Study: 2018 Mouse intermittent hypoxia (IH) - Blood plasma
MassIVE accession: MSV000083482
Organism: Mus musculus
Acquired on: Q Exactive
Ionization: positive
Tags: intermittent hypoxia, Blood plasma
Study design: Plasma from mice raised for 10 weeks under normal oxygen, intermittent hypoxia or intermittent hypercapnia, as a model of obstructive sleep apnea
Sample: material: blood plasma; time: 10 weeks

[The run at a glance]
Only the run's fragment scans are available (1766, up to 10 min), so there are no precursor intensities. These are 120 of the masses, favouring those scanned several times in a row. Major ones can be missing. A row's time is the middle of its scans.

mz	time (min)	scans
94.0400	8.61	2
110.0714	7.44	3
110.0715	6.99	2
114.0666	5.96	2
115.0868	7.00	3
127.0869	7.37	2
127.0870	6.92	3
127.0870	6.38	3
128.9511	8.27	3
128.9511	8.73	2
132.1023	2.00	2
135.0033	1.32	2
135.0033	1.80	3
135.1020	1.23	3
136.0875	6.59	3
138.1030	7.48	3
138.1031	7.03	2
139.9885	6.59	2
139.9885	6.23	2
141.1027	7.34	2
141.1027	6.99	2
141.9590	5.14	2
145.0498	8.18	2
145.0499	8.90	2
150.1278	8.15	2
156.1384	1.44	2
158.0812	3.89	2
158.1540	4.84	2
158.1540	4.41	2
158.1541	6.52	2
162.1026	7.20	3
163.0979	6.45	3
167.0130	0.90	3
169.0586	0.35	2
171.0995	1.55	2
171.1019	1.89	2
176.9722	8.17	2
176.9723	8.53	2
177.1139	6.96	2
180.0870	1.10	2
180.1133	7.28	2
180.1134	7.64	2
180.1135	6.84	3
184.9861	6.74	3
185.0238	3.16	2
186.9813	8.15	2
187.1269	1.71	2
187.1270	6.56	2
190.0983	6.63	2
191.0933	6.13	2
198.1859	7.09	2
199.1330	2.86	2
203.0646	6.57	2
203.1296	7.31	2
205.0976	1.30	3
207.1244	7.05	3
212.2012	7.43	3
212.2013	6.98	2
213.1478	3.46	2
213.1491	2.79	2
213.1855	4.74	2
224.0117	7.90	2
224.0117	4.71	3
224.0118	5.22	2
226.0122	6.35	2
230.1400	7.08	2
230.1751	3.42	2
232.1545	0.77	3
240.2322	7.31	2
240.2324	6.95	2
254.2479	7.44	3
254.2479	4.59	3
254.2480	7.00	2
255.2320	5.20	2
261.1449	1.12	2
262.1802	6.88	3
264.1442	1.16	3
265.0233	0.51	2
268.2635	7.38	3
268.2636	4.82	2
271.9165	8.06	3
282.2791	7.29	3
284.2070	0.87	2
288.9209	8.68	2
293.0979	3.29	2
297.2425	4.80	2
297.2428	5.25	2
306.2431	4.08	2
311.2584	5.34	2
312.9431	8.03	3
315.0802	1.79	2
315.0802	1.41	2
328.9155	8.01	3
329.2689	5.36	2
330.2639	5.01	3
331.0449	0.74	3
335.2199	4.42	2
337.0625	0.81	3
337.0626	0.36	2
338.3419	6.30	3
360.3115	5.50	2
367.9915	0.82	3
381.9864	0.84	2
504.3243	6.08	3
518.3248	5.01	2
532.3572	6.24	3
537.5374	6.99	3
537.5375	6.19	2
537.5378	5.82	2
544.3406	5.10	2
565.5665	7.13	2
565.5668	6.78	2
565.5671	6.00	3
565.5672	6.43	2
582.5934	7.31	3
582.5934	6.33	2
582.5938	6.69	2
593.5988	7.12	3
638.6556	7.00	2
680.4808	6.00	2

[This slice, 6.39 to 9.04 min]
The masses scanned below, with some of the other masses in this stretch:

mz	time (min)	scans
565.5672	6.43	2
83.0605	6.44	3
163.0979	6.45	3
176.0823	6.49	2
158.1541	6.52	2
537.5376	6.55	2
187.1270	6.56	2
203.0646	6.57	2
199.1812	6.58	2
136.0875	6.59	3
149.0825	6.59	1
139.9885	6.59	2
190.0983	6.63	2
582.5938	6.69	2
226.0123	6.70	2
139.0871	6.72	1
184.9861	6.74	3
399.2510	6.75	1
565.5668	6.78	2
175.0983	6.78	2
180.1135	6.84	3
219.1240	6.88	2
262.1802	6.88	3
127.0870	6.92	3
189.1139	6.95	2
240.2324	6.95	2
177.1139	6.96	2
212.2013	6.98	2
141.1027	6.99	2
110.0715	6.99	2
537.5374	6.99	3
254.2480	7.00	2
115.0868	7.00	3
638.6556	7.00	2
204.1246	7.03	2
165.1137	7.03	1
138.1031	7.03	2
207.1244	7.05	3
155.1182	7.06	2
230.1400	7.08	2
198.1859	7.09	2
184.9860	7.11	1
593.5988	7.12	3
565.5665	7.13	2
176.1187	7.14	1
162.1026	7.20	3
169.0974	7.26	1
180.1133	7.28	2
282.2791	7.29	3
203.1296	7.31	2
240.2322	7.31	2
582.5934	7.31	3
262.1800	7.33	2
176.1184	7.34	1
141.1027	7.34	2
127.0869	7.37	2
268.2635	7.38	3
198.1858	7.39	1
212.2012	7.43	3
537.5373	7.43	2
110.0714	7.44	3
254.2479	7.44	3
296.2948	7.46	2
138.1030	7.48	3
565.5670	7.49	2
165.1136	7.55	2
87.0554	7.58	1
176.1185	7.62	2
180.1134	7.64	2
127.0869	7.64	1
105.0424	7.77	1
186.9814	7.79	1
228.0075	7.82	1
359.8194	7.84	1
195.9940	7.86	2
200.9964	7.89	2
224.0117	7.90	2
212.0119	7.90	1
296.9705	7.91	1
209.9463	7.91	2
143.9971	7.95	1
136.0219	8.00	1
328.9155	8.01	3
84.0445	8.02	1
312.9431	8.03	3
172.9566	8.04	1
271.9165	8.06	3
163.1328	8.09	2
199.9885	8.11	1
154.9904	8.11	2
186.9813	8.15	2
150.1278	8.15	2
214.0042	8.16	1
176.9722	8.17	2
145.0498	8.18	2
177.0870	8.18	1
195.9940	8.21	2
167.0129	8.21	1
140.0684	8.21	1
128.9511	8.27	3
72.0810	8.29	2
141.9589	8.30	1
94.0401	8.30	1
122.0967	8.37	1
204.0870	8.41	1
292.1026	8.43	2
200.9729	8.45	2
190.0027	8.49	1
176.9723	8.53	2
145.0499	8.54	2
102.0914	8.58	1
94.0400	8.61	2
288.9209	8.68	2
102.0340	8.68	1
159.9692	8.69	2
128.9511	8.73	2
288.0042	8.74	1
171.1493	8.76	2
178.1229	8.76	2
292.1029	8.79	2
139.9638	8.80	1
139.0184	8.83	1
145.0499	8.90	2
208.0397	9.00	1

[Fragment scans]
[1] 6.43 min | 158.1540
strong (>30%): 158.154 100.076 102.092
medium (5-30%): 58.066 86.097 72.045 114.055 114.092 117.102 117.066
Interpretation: Ion C9H20NO+, likely [M+H]+ of C9H19NO; structure open.
Peak assignments:
  58.066 C3H8N+
  72.045 C3H6NO+ (loss of C6H14)
  86.097 C5H12N+ (loss of C4H8O)
  100.076 C5H10NO+ (loss of C4H10)
  102.092 C5H12NO+ (loss of C4H8)
  114.092 C6H12NO+ (loss of C3H8)
  158.154 C9H20NO+ precursor

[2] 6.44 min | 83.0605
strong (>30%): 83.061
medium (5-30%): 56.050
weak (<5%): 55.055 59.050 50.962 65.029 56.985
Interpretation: Ion C4H7N2+, likely [M+H]+ of C4H6N2; structure open.
Chance of each structure for C4H6N2 [M+H]+:
  Fomepizole, Cc1cn[nH]c1: 16%
  4-methylimidazole, Cc1cnc[nH]1: 6%
  N-methylpyrazole, Cn1cccn1: 3%
  other: 75%
Peak assignments:
  56.050 C3H6N+ (loss of HCN)
  83.061 C4H7N2+ precursor

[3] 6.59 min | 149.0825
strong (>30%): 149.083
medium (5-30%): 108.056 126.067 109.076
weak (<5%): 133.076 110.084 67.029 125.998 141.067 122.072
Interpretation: The ion is C7H9N4+.
Peak assignments:
  67.029 C3H3N2+ (loss of C4H6N2)
  108.056 C5H6N3+ (loss of C2H3N)
  109.076 C6H9N2+ (loss of CN2)
  122.072 C6H8N3+ (loss of HCN)
  149.083 C7H9N4+ precursor

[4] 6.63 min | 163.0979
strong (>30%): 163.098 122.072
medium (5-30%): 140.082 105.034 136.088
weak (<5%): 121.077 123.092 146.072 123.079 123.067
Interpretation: The ion is C8H11N4+.
Peak assignments:
  121.077 C7H9N2+ (loss of CH2N2)
  122.072 C6H8N3+ (loss of C2H3N)
  123.067 C5H7N4+ (loss of C3H4)
  123.092 C7H11N2+ (loss of CN2)
  136.088 C7H10N3+ (loss of HCN)
  146.072 C8H8N3+ (loss of NH3)
  163.098 C8H11N4+ precursor

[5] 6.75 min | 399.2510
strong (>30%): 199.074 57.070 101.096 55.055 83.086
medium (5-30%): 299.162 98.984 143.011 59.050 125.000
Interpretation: C18H39O7P, seen as [M+H]+; assigned to Tri(butoxyethyl)phosphate, CCCCOCCOP(=O)(OCCOCCCC)OCCOCCCC. Class: Organic phosphoric acids and derivatives.
Chance of each structure for C18H39O7P [M+H]+:
  Tri(butoxyethyl)phosphate, CCCCOCCOP(=O)(OCCOCCCC)OCCOCCCC: 97%
  other: 3%
Peak assignments:
  55.055 C4H7+
  57.070 C4H9+ (*CCCC)
  59.050 C3H7O+
  83.086 C6H11+
  98.984 H4O4P+
  101.096 C6H13O+ (*CCOCCCC)
  125.000 C2H6O4P+
  143.011 C2H8O5P+
  199.074 C6H16O5P+
  299.162 C12H28O6P+ (*OP(=O)(OCCOCCCC)OCCOCCCC)

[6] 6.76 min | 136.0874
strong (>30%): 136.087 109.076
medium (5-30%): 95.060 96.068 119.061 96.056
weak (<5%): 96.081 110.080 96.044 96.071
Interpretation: The ion is C7H10N3+.
Peak assignments:
  95.060 C5H7N2+ (loss of C2H3N)
  96.056 C4H6N3+ (loss of C3H4)
  96.081 C6H10N+ (loss of CN2)
  109.076 C6H9N2+ (loss of HCN)
  119.061 C7H7N2+ (loss of NH3)
  136.087 C7H10N3+ precursor

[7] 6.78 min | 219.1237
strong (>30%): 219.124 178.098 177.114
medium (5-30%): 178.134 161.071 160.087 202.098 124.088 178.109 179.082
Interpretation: The ion is C11H15N4O+.
Peak assignments:
  124.088 C6H10N3+ (loss of C5H5NO)
  160.087 C9H10N3+ (loss of C2H5NO)
  161.071 C9H9N2O+ (loss of C2H6N2)
  178.098 C9H12N3O+ (loss of C2H3N)
  202.098 C11H12N3O+ (loss of NH3)
  219.124 C11H15N4O+ precursor

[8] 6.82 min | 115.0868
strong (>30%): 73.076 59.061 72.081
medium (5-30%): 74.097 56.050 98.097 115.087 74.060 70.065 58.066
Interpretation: Ion C5H11N2O+, likely [M+H]+ of C5H10N2O; structure open.
Peak assignments:
  56.050 C3H6N+ (loss of C2H5NO)
  58.066 C3H8N+ (loss of C2H3NO)
  59.061 C2H7N2+ (loss of C3H4O)
  70.065 C4H8N+ (loss of CH3NO)
  72.081 C4H10N+ (loss of HNCO)
  73.076 C3H9N2+ (loss of C2H2O)
  74.060 C3H8NO+ (loss of C2H3N)
  115.087 C5H11N2O+ precursor

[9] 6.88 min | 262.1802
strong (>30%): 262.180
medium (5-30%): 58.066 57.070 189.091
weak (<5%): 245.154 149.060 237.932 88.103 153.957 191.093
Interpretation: The ion is C16H24NO2+.
Peak assignments:
  57.070 C4H9+
  58.066 C3H8N+
  149.060 C9H9O2+
  189.091 C12H13O2+ (loss of C4H11N)
  245.154 C16H21O2+ (loss of NH3)
  262.180 C16H24NO2+ precursor

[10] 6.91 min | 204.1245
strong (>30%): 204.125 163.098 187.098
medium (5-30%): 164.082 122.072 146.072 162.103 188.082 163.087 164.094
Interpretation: The ion is C10H14N5+.
Peak assignments:
  122.072 C6H8N3+ (loss of C4H6N2)
  146.072 C8H8N3+ (loss of C2H6N2)
  162.103 C9H12N3+ (loss of CH2N2)
  163.098 C8H11N4+ (loss of C2H3N)
  164.094 C7H10N5+ (loss of C3H4)
  187.098 C10H11N4+ (loss of NH3)
  204.125 C10H14N5+ precursor

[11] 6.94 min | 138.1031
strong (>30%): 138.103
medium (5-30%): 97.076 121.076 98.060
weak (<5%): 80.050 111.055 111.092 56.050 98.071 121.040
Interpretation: The ion is C7H12N3+.
Peak assignments:
  56.050 C3H6N+ (loss of C4H6N2)
  80.050 C5H6N+ (loss of C2H6N2)
  97.076 C5H9N2+ (loss of C2H3N)
  98.071 C4H8N3+ (loss of C3H4)
  111.092 C6H11N2+ (loss of HCN)
  121.076 C7H9N2+ (loss of NH3)
  138.103 C7H12N3+ precursor

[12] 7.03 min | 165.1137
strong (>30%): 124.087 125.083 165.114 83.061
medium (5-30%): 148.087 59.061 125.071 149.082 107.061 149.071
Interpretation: The ion is C8H13N4+.
Peak assignments:
  59.061 C2H7N2+
  83.061 C4H7N2+ (loss of C4H6N2)
  107.061 C6H7N2+ (loss of C2H6N2)
  124.087 C6H10N3+ (loss of C2H3N)
  125.083 C5H9N4+ (loss of C3H4)
  148.087 C8H10N3+ (loss of NH3)
  149.082 C7H9N4+ (loss of CH4)
  165.114 C8H13N4+ precursor

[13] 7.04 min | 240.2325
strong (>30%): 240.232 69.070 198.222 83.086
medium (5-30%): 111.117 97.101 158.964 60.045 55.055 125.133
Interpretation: The ion is C15H30NO+.
Peak assignments:
  55.055 C4H7+
  60.045 C2H6NO+
  69.070 C5H9+
  83.086 C6H11+
  97.101 C7H13+
  111.117 C8H15+
  125.133 C9H17+
  198.222 C13H28N+ (loss of C2H2O)
  240.232 C15H30NO+ precursor

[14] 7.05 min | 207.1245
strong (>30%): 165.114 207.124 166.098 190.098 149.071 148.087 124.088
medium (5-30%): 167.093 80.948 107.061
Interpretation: The ion is C10H15N4O+.
Peak assignments:
  107.061 C6H7N2+
  124.088 C6H10N3+ (loss of C4H5NO)
  148.087 C8H10N3+ (loss of C2H5NO)
  149.071 C8H9N2O+ (loss of C2H6N2)
  165.114 C8H13N4+ (loss of C2H2O)
  166.098 C8H12N3O+ (loss of C2H3N)
  167.093 C7H11N4O+ (loss of C3H4)
  190.098 C10H12N3O+ (loss of NH3)
  207.124 C10H15N4O+ precursor

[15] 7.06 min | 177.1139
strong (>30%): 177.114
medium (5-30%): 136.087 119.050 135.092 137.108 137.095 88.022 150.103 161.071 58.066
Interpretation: The ion is C9H13N4+.
Peak assignments:
  58.066 C3H8N+
  135.092 C8H11N2+ (loss of CH2N2)
  136.087 C7H10N3+ (loss of C2H3N)
  137.095 C7H11N3+•
  137.108 C8H13N2+ (loss of CN2)
  150.103 C8H12N3+ (loss of HCN)
  177.114 C9H13N4+ precursor

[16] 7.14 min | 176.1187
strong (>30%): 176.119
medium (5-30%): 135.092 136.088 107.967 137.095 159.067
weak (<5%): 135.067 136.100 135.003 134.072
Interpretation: The ion is C10H14N3+.
Peak assignments:
  134.072 C7H8N3+ (loss of C3H6)
  135.092 C8H11N2+ (loss of C2H3N)
  136.088 C7H10N3+ (loss of C3H4)
  136.100 C8H12N2+•
  137.095 C7H11N3+•
  176.119 C10H14N3+ precursor

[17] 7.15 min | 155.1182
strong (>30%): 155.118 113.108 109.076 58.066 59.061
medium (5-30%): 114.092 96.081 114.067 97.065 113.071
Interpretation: The ion is C8H15N2O+.
Peak assignments:
  58.066 C3H8N+ (loss of C5H7NO)
  59.061 C2H7N2+ (loss of C6H8O)
  96.081 C6H10N+ (loss of C2H5NO)
  97.065 C6H9O+ (loss of C2H6N2)
  109.076 C6H9N2+ (loss of C2H6O)
  113.071 C5H9N2O+ (loss of C3H6)
  113.108 C6H13N2+ (loss of C2H2O)
  114.092 C6H12NO+ (loss of C2H3N)
  155.118 C8H15N2O+ precursor

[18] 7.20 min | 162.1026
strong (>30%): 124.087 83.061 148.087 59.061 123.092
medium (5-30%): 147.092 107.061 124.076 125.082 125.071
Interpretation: The ion is C9H12N3+.
Peak assignments:
  59.061 C2H7N2+
  83.061 C4H7N2+ (loss of C5H5N)
  107.061 C6H7N2+ (loss of C3H5N)
  123.092 C7H11N2+ (loss of C2HN)
  124.087 C6H10N3+ (loss of C3H2)
  148.087 C8H10N3+ (loss of CH2)

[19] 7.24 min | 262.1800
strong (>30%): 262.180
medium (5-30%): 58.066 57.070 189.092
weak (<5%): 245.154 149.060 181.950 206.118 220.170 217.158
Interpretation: The ion is C16H24NO2+.
Peak assignments:
  57.070 C4H9+
  58.066 C3H8N+
  149.060 C9H9O2+
  189.092 C12H13O2+ (loss of C4H11N)
  245.154 C16H21O2+ (loss of NH3)
  262.180 C16H24NO2+ precursor

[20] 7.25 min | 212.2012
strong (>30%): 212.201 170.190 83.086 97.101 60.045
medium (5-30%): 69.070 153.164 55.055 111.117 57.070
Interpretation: The ion is C13H26NO+.
Peak assignments:
  55.055 C4H7+
  57.070 C4H9+
  60.045 C2H6NO+
  69.070 C5H9+
  83.086 C6H11+
  97.101 C7H13+
  111.117 C8H15+
  153.164 C11H21+ (loss of C2H5NO)
  170.190 C11H24N+ (loss of C2H2O)
  212.201 C13H26NO+ precursor

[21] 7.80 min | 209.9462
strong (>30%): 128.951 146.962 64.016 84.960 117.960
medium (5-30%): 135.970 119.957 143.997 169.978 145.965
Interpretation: Likely inorganic or metal-containing ion. This scan alone may not settle the call.

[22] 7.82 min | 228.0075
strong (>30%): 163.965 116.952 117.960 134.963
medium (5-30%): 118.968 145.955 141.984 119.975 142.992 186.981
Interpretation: Likely inorganic or metal-containing ion.

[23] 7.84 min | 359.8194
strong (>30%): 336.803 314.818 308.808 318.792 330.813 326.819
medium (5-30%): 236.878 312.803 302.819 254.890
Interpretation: Likely inorganic or metal-containing ion.

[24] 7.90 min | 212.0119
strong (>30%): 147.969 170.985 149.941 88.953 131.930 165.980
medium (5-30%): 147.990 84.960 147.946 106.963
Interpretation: Likely inorganic or metal-containing ion.

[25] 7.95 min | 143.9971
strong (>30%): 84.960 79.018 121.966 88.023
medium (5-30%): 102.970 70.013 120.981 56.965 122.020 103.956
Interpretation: Likely inorganic or metal-containing ion. This scan alone may not settle the call.

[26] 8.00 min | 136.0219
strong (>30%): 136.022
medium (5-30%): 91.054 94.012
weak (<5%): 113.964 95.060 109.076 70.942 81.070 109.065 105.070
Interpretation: Neutral losses: C2H2O to 94.012.

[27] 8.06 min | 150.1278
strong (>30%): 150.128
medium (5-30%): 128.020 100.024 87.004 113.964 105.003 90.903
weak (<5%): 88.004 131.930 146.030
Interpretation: Ion formula probably C10H16N+. The call may need more than this one scan.

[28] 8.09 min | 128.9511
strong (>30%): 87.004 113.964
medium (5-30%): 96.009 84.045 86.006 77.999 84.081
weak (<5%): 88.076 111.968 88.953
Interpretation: Ion formula probably C2H3Cl2O2+. The call may need more than this one scan. Much of the strong signal is not assigned to this ion.

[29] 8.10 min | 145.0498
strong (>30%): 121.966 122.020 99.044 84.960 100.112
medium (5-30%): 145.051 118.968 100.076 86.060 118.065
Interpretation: The ion is C6H9O4+. Much of the strong signal is not assigned to this ion.

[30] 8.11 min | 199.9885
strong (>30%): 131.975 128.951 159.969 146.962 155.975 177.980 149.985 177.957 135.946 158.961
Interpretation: Likely inorganic or metal-containing ion.

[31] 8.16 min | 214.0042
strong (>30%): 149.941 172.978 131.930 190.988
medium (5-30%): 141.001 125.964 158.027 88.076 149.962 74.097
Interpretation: Likely inorganic or metal-containing ion.

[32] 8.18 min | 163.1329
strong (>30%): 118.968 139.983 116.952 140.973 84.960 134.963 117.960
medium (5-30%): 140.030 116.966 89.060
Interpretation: Ion formula probably C8H19O3+. Much of the strong signal is not assigned to this ion.

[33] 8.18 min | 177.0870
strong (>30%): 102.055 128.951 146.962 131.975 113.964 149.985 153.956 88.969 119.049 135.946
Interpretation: [M+H]+ of C6H12N2O4; best candidate, uncertain: Ethylenediaminediacetic acid, O=C(O)CNCCNCC(=O)O. Much of the strong signal is not assigned to this ion.

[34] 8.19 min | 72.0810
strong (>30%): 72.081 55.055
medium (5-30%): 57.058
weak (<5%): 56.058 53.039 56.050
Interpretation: The ion is C4H10N+.
Peak assignments:
  55.055 C4H7+ (loss of NH3)
  72.081 C4H10N+ precursor

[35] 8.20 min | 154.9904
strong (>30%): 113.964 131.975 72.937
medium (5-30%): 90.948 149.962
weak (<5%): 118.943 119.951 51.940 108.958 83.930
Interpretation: Likely inorganic or metal-containing ion.

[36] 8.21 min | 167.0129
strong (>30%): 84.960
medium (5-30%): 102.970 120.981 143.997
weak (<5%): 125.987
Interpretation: Likely inorganic or metal-containing ion.

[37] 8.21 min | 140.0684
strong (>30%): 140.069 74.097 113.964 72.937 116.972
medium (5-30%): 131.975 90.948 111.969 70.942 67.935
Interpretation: The ion is C5H11NNaO2+. Another ion of the same compound would help confirm this. Much of the strong signal is not assigned to this ion.

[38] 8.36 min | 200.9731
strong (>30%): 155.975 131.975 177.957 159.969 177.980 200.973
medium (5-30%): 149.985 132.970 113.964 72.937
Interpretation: Likely iron adduct ion: FeC5H7NO4+.

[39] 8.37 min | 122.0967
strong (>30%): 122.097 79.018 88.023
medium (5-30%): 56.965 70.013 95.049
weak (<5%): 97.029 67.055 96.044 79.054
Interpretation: Ion formula probably C8H12N+. The call may need more than this one scan. Much of the strong signal is not assigned to this ion.

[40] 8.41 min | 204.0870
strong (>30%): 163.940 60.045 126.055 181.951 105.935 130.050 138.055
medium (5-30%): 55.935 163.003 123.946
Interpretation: The ion is C8H14NO5+. Much of the strong signal is not assigned to this ion.

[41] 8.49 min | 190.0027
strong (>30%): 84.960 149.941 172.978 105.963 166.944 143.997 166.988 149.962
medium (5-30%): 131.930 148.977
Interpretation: Likely inorganic or metal-containing ion.

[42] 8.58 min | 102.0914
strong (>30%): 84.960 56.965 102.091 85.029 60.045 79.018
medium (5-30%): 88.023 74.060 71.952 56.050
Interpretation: The ion is C5H12NO+. Much of the strong signal is not assigned to this ion.

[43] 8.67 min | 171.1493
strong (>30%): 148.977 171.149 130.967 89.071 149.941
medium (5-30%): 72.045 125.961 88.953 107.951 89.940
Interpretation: Ion formula probably C9H19N2O+. This scan alone may not settle the call. Much of the strong signal is not assigned to this ion.

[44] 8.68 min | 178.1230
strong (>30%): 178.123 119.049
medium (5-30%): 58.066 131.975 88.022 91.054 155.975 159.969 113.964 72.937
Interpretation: The ion is C11H16NO+.

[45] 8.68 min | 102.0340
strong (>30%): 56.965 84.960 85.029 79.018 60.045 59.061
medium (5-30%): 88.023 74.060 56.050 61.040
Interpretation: Unassigned.

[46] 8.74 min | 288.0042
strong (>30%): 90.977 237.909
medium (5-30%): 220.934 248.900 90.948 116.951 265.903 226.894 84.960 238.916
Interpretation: Likely inorganic or metal-containing ion.

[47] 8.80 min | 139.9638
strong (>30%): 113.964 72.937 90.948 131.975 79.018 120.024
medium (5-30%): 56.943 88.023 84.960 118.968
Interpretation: Likely inorganic or metal-containing ion.

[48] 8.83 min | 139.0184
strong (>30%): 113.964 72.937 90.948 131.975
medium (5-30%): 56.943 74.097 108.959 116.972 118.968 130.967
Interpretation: Likely inorganic or metal-containing ion.

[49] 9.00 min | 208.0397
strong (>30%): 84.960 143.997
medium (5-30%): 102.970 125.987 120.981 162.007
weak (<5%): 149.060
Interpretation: Likely calcium adduct ion: CaC7H10N3O2+.

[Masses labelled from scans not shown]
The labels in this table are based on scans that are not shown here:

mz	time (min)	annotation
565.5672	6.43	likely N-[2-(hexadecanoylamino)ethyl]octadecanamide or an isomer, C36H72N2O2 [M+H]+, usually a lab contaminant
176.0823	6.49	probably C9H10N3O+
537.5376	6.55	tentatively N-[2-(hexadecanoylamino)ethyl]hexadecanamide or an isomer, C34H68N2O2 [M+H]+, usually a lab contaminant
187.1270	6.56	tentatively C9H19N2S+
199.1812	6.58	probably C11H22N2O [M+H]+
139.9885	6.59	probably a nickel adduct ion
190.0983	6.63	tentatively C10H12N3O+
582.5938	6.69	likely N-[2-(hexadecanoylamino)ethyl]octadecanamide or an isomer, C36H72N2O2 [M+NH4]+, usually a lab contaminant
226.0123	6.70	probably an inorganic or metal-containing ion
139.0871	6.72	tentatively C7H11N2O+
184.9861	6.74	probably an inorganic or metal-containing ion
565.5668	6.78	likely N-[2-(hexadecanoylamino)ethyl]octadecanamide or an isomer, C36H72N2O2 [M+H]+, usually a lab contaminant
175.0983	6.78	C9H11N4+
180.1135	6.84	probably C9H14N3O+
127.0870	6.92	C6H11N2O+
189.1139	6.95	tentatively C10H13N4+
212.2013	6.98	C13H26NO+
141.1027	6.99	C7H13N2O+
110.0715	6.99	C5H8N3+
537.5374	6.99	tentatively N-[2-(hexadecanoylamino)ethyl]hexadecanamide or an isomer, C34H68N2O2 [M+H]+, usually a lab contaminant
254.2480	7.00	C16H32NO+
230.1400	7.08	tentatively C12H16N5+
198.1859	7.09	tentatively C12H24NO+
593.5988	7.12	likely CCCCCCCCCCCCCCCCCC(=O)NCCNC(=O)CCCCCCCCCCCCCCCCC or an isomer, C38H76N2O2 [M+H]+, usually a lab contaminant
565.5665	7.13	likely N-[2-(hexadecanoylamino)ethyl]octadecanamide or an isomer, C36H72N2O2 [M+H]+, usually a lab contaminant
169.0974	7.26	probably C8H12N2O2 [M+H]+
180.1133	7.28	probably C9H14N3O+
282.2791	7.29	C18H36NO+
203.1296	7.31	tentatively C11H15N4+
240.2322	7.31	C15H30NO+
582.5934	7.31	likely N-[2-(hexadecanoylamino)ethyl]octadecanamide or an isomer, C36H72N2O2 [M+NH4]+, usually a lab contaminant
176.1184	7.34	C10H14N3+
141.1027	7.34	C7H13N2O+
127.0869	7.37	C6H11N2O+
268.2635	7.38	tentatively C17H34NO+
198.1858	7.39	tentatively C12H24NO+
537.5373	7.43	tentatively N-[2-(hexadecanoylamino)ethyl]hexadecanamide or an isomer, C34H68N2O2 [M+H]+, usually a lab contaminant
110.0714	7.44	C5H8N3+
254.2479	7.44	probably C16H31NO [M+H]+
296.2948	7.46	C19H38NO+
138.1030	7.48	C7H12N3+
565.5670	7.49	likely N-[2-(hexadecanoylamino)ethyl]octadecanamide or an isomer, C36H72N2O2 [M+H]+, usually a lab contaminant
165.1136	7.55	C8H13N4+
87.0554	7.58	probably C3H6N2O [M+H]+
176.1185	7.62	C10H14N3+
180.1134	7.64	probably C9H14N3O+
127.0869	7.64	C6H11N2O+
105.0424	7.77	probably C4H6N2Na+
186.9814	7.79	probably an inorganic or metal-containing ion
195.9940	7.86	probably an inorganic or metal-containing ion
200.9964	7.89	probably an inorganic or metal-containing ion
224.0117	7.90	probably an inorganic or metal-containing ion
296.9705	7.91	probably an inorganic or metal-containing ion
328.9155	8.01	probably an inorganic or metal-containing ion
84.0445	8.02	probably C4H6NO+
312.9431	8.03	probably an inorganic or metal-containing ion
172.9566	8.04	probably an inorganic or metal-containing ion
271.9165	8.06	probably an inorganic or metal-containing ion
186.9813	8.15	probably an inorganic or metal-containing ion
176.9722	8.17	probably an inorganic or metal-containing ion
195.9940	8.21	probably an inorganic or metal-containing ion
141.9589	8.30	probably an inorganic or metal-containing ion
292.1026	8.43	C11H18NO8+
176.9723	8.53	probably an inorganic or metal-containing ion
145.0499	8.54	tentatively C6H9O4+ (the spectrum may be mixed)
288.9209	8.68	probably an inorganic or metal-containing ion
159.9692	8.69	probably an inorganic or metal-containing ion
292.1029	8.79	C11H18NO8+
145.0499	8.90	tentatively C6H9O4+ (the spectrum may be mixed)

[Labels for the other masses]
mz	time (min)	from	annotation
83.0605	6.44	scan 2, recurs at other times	probably C4H6N2 [M+H]+ (perhaps background, or a peak's tail)
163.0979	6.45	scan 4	C8H11N4+
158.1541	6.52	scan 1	probably C9H19NO [M+H]+
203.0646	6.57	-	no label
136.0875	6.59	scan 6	C7H10N3+
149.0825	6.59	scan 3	C7H9N4+
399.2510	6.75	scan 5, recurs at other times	Tri(butoxyethyl)phosphate, C18H39O7P [M+H]+, usually a lab contaminant (perhaps background, or a peak's tail)
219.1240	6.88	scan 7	C11H15N4O+
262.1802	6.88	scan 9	C16H24NO2+
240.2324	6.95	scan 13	C15H30NO+
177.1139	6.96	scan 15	C9H13N4+
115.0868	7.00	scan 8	probably C5H10N2O [M+H]+
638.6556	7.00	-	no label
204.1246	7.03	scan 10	C10H14N5+
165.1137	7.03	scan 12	C8H13N4+
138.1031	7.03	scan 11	C7H12N3+
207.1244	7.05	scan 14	C10H15N4O+
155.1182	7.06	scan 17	C8H15N2O+
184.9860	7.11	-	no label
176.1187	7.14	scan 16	C10H14N3+
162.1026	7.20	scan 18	C9H12N3+
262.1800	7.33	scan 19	C16H24NO2+
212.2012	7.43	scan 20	C13H26NO+
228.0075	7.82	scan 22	probably an inorganic or metal-containing ion
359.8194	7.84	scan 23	probably an inorganic or metal-containing ion
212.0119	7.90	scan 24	probably an inorganic or metal-containing ion
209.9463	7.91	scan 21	probably an inorganic or metal-containing ion
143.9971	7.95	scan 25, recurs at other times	probably an inorganic or metal-containing ion (perhaps background, or a peak's tail)
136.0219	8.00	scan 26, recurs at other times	no label (perhaps background, or a peak's tail)
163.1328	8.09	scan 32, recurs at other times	tentatively C8H19O3+ (the spectrum may be mixed) (perhaps background, or a peak's tail)
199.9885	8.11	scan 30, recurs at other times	probably an inorganic or metal-containing ion (perhaps background, or a peak's tail)
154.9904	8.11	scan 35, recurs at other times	probably an inorganic or metal-containing ion (perhaps background, or a peak's tail)
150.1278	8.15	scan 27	tentatively C10H16N+
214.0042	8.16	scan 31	probably an inorganic or metal-containing ion
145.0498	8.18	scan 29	probably C6H9O4+ (the spectrum may be mixed)
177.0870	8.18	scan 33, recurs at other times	tentatively Ethylenediaminediacetic acid, C6H12N2O4 [M+H]+ (the spectrum may be mixed) (perhaps background, or a peak's tail)
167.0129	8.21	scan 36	probably an inorganic or metal-containing ion
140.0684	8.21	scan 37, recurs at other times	probably C5H11NNaO2+ (the spectrum may be mixed) (perhaps background, or a peak's tail)
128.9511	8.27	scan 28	tentatively C2H3Cl2O2+ (the spectrum may be mixed)
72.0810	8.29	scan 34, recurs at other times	C4H10N+ (perhaps background, or a peak's tail)
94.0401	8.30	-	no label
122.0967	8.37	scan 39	tentatively C8H12N+ (the spectrum may be mixed)
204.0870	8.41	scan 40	probably C8H14NO5+ (the spectrum may be mixed)
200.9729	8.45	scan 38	probably an iron adduct ion
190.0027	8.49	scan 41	probably an inorganic or metal-containing ion
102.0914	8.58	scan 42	probably C5H12NO+ (the spectrum may be mixed)
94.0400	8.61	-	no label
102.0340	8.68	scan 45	no label
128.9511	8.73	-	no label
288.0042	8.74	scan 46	probably an inorganic or metal-containing ion
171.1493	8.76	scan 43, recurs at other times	tentatively C9H19N2O+ (the spectrum may be mixed) (perhaps background, or a peak's tail)
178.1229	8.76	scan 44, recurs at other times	probably C11H16NO+ (perhaps background, or a peak's tail)
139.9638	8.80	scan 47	probably an inorganic or metal-containing ion
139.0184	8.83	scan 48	probably an inorganic or metal-containing ion
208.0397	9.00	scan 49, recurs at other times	probably a calcium adduct ion (perhaps background, or a peak's tail)